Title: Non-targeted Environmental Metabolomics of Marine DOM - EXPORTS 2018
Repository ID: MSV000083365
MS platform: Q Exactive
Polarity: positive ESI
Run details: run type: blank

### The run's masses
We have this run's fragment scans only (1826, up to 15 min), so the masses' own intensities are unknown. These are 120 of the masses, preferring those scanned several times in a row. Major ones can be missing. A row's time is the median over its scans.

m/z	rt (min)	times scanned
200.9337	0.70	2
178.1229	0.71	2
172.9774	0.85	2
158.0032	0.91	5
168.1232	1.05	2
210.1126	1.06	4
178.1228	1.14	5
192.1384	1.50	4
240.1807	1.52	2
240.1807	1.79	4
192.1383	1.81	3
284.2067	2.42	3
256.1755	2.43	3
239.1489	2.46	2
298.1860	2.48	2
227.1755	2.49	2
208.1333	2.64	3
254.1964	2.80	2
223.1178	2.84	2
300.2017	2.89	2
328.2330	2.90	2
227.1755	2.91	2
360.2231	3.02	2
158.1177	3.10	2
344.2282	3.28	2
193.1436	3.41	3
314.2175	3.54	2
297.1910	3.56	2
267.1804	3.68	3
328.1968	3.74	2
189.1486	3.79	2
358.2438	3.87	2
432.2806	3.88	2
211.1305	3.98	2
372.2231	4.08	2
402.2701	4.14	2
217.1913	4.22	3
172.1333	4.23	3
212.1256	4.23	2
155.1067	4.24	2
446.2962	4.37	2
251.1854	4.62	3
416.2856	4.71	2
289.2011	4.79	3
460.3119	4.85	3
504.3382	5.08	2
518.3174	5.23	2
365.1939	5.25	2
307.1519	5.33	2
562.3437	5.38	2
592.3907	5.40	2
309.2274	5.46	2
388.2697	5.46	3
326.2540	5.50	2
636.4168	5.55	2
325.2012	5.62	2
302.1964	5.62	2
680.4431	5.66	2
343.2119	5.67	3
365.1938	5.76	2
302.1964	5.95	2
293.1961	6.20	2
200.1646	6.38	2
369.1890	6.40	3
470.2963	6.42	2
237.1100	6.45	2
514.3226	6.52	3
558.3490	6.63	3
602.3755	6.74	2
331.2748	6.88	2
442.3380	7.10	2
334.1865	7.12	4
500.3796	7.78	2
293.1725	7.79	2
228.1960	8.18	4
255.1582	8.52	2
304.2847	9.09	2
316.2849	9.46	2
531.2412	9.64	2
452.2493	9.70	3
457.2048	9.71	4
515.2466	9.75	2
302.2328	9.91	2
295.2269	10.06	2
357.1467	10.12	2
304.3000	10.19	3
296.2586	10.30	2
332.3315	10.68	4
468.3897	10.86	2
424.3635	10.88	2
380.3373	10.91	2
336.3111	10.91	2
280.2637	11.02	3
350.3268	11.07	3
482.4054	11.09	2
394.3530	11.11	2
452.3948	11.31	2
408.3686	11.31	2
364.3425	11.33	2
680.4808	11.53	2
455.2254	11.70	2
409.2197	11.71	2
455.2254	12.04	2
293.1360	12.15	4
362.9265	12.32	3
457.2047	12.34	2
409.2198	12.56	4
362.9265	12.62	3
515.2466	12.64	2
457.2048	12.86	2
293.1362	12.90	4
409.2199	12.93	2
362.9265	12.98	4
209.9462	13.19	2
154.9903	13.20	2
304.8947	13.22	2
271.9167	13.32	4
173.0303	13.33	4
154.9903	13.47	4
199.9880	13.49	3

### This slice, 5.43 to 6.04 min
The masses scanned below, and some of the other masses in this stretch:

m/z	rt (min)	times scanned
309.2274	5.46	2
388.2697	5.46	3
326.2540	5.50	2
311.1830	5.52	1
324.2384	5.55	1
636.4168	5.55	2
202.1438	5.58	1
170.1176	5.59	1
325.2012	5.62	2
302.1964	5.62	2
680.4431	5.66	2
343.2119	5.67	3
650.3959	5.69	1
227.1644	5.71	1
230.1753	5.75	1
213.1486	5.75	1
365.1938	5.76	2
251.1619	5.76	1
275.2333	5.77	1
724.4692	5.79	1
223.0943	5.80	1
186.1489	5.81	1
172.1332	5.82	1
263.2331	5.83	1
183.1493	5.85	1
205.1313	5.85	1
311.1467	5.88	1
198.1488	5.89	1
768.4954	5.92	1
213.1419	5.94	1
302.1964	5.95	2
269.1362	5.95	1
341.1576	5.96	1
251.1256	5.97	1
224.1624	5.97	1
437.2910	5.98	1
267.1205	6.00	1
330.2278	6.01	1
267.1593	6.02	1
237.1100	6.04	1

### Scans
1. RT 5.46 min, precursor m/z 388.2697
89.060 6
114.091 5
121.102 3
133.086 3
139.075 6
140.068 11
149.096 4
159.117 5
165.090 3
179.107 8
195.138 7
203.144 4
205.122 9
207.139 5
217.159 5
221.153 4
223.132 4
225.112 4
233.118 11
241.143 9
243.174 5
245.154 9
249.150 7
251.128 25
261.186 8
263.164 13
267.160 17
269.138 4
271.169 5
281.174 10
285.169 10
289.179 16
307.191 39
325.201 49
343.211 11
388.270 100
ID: Tentative composition C20H38NO6+.
Peaks:
  89.060 C4H9O2+
  121.102 C9H13+
  133.086 C6H13O3+
  139.075 C8H11O2+
  149.096 C10H13O+
  159.117 C12H15+
  165.090 C10H13O2+
  179.107 C11H15O2+
  195.138 C12H19O2+
  205.122 C13H17O2+
  207.139 C13H19O2+
  241.143 C13H21O4+
  243.174 C17H23O+
  261.186 C17H25O2+
  271.169 C18H23O2+
  285.169 C15H25O5+
  307.191 C18H27O4+
  325.201 C18H29O5+
  343.211 C18H31O6+
  388.270 C20H38NO6+ (precursor)

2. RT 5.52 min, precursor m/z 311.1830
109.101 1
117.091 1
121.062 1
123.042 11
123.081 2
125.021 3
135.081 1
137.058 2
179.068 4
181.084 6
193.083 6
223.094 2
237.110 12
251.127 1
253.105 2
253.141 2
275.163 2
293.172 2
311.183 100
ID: Likely formula C15H28O5 ([M+Na]+, ion C15H28NaO5+).
Peaks:
  109.101 C8H13+
  117.091 C6H13O2+
  121.062 C6H10NaO+
  123.042 C5H8NaO2+
  125.021 C4H6NaO3+
  135.081 C9H11O+
  137.058 C6H10NaO2+
  179.068 C8H12NaO3+
  181.084 C8H14NaO3+
  193.083 C9H14NaO3+
  223.094 C10H16NaO4+
  237.110 C11H18NaO4+
  253.105 C11H18NaO5+
  253.141 C12H22NaO4+
  293.172 C15H26NaO4+
  311.183 C15H28NaO5+ (precursor)

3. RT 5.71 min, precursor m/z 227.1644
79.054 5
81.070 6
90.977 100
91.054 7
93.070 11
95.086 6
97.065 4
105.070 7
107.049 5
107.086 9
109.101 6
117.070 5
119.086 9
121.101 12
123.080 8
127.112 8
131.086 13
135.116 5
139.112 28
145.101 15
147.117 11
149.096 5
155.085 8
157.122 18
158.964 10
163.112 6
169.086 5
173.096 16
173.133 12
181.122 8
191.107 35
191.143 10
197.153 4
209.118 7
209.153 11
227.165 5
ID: Composition C13H23O3+; not identified further.

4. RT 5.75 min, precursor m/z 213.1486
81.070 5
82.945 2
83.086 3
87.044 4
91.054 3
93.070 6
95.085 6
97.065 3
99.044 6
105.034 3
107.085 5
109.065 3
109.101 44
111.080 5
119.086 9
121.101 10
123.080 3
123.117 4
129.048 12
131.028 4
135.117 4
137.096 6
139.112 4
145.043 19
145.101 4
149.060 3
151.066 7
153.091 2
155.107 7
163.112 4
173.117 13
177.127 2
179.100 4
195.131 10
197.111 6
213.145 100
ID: Fragments with one fitting formula: 173.117 C9H17O3+, 155.107 C9H15O2+, 139.112 C9H15O+, 137.096 C9H13O+, 135.117 C10H15+, 123.117 C9H15+, 121.101 C9H13+, 111.080 C7H11O+, 109.101 C8H13+, 109.065 C7H9O+, 107.085 C8H11+, 99.044 C5H7O2+, 97.065 C6H9O+, 95.085 C7H11+, 93.070 C7H9+, 87.044 C4H7O2+, 83.086 C6H11+, 81.070 C6H9+. No formula scored well. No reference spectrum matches.

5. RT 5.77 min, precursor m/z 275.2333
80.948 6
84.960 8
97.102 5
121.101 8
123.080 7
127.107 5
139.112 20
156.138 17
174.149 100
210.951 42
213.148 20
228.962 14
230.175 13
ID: Losses from the precursor: C2H7N to 230.175. Fragments with one fitting formula: 174.149 C9H20NO2+, 156.138 C9H18NO+, 139.112 C9H15O+, 97.102 C7H13+. No formula scored well. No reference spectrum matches.

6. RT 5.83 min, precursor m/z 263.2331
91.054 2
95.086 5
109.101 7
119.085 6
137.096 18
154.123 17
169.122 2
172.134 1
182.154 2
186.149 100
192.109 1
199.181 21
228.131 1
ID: Candidate ion formulas, none certain: C13H31N2O3+ 0.54. If right, neutral C13H30N2O3, [M+H]+. Under C13H31N2O3+: peaks explained: 199.181 C11H23N2O+, 186.149 C10H20NO2+, 137.096 C9H13O+, 119.085 C9H11+, 109.101 C8H13+, 95.086 C7H11+. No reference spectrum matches.

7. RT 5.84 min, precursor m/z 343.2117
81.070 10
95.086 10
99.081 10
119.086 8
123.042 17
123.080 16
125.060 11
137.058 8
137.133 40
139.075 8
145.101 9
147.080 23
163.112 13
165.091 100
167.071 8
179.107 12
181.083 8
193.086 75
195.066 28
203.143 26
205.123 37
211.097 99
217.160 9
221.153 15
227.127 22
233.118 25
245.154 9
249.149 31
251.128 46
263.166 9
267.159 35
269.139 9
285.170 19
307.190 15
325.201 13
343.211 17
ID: Likely formula C18H30O6 ([M+H]+, ion C18H31O6+).
Peaks:
  81.070 C6H9+
  95.086 C7H11+
  99.081 C6H11O+
  119.086 C9H11+
  125.060 C7H9O2+
  137.133 C10H17+
  139.075 C8H11O2+
  145.101 C11H13+
  147.080 C10H11O+
  163.112 C11H15O+
  165.091 C10H13O2+
  167.071 C9H11O3+
  179.107 C11H15O2+
  211.097 C11H15O4+
  217.160 C15H21O+
  221.153 C14H21O2+
  227.127 C12H19O4+
  245.154 C16H21O2+
  249.149 C15H21O3+
  267.159 C15H23O4+
  269.139 C14H21O5+
  285.170 C15H25O5+
  307.190 C18H27O4+
  325.201 C18H29O5+
  343.211 C18H31O6+ (precursor)

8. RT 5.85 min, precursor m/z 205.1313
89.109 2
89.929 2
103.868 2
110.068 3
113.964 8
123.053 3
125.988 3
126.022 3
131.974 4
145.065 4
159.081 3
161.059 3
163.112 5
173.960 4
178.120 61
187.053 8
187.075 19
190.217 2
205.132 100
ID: Tentative composition C10H18N2NaO+.
Peaks:
  123.053 C4H8N2NaO+
  178.120 C9H17NNaO+
  205.132 C10H18N2NaO+ (precursor)

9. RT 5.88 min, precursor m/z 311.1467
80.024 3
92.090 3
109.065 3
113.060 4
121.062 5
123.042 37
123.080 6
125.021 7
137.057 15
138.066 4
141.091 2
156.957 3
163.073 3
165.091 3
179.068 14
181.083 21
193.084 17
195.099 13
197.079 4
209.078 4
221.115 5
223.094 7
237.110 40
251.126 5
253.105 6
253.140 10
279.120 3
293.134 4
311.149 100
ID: Losses from the precursor: C2H4O2 to 251.126. Fragments with one fitting formula: 141.091 C8H13O2+, 113.060 C6H9O2+, 109.065 C7H9O+. Candidate ion formulas, none certain: C14H24NaO6+ 0.43. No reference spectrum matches.

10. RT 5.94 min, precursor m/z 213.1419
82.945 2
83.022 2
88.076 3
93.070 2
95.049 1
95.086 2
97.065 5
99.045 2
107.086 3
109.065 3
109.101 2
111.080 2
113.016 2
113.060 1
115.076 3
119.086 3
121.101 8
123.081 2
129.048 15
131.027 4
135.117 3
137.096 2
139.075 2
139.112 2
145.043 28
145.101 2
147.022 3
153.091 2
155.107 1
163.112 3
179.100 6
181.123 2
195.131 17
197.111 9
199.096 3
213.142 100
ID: Losses from the precursor: H2O to 195.131. Fragments with one fitting formula: 135.117 C10H15+, 121.101 C9H13+, 109.101 C8H13+, 107.086 C8H11+, 95.086 C7H11+, 93.070 C7H9+. No formula scored well. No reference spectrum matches.

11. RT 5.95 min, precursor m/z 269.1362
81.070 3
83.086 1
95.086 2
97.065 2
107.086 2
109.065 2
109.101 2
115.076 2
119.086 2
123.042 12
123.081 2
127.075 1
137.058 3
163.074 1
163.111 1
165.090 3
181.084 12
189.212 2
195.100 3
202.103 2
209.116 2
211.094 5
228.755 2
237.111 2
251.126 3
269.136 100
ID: Tentative composition C12H22NaO5+. This ion alone may not settle the call.
Peaks:
  81.070 C6H9+
  83.086 C6H11+
  95.086 C7H11+
  97.065 C6H9O+
  107.086 C8H11+
  109.065 C7H9O+
  109.101 C8H13+
  115.076 C6H11O2+
  119.086 C9H11+
  123.042 C5H8NaO2+
  127.075 C7H11O2+
  137.058 C6H10NaO2+
  163.111 C11H15O+
  165.090 C10H13O2+
  181.084 C8H14NaO3+
  195.100 C9H16NaO3+
  209.116 C10H18NaO3+
  211.094 C9H16NaO4+
  251.126 C12H20NaO4+
  269.136 C12H22NaO5+ (precursor)

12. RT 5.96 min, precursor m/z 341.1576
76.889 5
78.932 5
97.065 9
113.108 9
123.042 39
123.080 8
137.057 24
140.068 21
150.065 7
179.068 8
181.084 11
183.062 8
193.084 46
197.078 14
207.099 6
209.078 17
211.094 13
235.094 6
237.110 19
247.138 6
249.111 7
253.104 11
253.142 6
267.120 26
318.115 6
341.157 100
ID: Likely formula C15H26O7 ([M+Na]+, ion C15H26NaO7+).
Peaks:
  97.065 C6H9O+
  123.042 C5H8NaO2+
  137.057 C6H10NaO2+
  179.068 C8H12NaO3+
  181.084 C8H14NaO3+
  183.062 C7H12NaO4+
  193.084 C9H14NaO3+
  197.078 C8H14NaO4+
  207.099 C10H16NaO3+
  209.078 C9H14NaO4+
  211.094 C9H16NaO4+
  235.094 C11H16NaO4+
  237.110 C11H18NaO4+
  249.111 C12H18NaO4+
  253.142 C12H22NaO4+
  267.120 C12H20NaO5+
  341.157 C15H26NaO7+ (precursor)

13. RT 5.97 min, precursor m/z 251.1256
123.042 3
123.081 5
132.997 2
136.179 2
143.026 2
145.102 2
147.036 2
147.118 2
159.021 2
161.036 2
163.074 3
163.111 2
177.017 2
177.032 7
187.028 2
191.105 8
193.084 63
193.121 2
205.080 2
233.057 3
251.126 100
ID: Tentative composition C12H20NaO4+. May be an in-source fragment.
Peaks:
  123.042 C5H8NaO2+
  191.105 C10H16NaO2+
  193.084 C9H14NaO3+
  251.126 C12H20NaO4+ (precursor)

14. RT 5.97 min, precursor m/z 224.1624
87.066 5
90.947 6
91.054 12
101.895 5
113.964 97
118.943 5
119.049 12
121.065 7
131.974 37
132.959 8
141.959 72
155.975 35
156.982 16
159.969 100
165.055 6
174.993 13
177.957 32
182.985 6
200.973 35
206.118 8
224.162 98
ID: Likely inorganic or metal-containing ion.

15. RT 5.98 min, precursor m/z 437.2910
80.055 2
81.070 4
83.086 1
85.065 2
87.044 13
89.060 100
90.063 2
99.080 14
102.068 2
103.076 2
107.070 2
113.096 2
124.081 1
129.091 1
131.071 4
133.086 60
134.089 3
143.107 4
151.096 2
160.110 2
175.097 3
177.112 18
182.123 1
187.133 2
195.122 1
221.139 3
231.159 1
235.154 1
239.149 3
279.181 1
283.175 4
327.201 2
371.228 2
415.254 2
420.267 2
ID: Fragments with one fitting formula: 133.086 C6H13O3+, 99.080 C6H11O+, 89.060 C4H9O2+, 87.044 C4H7O2+. Often a marker: 133.086 (polyethylene glycol unit), 89.060 (polyethylene glycol unit); isomers are possible. Candidate ion formulas, none certain: C25H41O6+ 0.38. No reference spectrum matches.

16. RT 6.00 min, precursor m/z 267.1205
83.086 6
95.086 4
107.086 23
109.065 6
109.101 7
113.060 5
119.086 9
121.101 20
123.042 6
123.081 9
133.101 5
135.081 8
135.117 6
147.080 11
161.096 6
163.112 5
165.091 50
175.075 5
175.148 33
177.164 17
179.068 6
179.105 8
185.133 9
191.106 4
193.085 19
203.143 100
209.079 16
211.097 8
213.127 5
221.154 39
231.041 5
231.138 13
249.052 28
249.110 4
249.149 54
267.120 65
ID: Tentative composition C12H20NaO5+. A better scan would help confirm this. Much of the strong signal is not assigned to this ion.

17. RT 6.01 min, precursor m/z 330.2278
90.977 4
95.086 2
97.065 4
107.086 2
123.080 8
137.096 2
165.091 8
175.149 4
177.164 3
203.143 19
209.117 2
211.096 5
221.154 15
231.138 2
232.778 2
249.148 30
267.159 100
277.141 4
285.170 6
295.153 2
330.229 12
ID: Tentatively Arteether, CCOC1OC2OC3(C)CCC4C(C)CCC(C1C)C24OO3 (C17H28O5, [M+NH4]+).
Chance of each structure for C17H28O5 [M+NH4]+:
  Arteether, CCOC1OC2OC3(C)CCC4C(C)CCC(C1C)C24OO3 0.64
  ethyl 4,5-dioxo-2,3-dipentyloxolane-2-carboxylate, CCCCCC1C(=O)C(=O)OC1(CCCCC)C(=O)OCC 0.05
  CCOC1CC2C(C)CCC3C(C)COC4OC1(C)OOC432 0.04
  other 0.27
Peaks:
  165.091 C10H13O2+
  203.143 C14H19O+
  221.154 C14H21O2+
  249.148 C15H21O3+
  267.159 C15H23O4+
  285.170 C15H25O5+
  330.229 C17H32NO5+ (precursor)

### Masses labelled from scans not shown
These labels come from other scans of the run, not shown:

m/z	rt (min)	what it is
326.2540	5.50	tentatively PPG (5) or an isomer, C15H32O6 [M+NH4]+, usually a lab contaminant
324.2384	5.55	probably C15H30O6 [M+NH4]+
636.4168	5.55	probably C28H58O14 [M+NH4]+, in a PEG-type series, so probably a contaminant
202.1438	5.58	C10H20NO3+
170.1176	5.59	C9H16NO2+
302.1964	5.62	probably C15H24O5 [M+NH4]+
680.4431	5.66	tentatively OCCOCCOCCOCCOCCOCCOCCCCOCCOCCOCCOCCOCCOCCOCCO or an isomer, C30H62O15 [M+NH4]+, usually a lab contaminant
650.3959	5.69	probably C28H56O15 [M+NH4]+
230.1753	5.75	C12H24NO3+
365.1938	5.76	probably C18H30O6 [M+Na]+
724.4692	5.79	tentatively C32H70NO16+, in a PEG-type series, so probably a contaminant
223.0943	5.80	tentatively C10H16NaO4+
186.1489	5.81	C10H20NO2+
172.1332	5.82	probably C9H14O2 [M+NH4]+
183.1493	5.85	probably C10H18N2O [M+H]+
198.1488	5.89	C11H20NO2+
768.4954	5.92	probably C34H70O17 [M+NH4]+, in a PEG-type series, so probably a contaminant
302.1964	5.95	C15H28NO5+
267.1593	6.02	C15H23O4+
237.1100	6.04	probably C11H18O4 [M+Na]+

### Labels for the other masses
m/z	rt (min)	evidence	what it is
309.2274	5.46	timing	probably [M+H]+ of the molecule that gives 326.2540 (tentatively PPG (5) or an isomer), usually a lab contaminant
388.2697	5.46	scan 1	tentatively C20H38NO6+
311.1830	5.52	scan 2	probably C15H28O5 [M+Na]+
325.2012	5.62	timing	probably [M+H-H2O]+ of the molecule that gives 343.2119 (C18H30O6)
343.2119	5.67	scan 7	probably C18H30O6 [M+H]+
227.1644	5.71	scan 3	probably C13H23O3+
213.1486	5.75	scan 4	unknown
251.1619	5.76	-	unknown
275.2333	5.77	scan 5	unknown
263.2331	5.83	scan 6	unknown
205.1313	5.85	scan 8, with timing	probably [M+Na]+ of the molecule that gives 183.1493 (C10H18N2O)
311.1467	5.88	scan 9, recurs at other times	unknown (perhaps background, or a peak's tail)
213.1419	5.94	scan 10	unknown
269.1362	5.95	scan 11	tentatively C12H22NaO5+
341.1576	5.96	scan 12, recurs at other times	probably C15H26O7 [M+Na]+ (perhaps background, or a peak's tail)
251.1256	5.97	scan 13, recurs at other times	tentatively C12H20NaO4+ (perhaps background, or a peak's tail)
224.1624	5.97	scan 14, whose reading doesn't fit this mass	unknown
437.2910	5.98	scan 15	unknown
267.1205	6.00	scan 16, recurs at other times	tentatively C12H20NaO5+ (the spectrum may be mixed) (perhaps background, or a peak's tail)
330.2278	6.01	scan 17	tentatively Arteether, C17H28O5 [M+NH4]+

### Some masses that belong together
- At 5.50 min, 2 masses probably come from one molecule, tentatively PPG (5) or an isomer (C15H32O6), usually a lab contaminant: 326.2540 [M+NH4]+ and 309.2274 [M+H]+.
- At 5.67 min, 2 masses probably come from one molecule, C18H30O6: 343.2119 [M+H]+ and 325.2012 [M+H-H2O]+.
- At 5.85 min, 2 masses probably come from one molecule, C10H18N2O: 183.1493 [M+H]+ and 205.1313 [M+Na]+.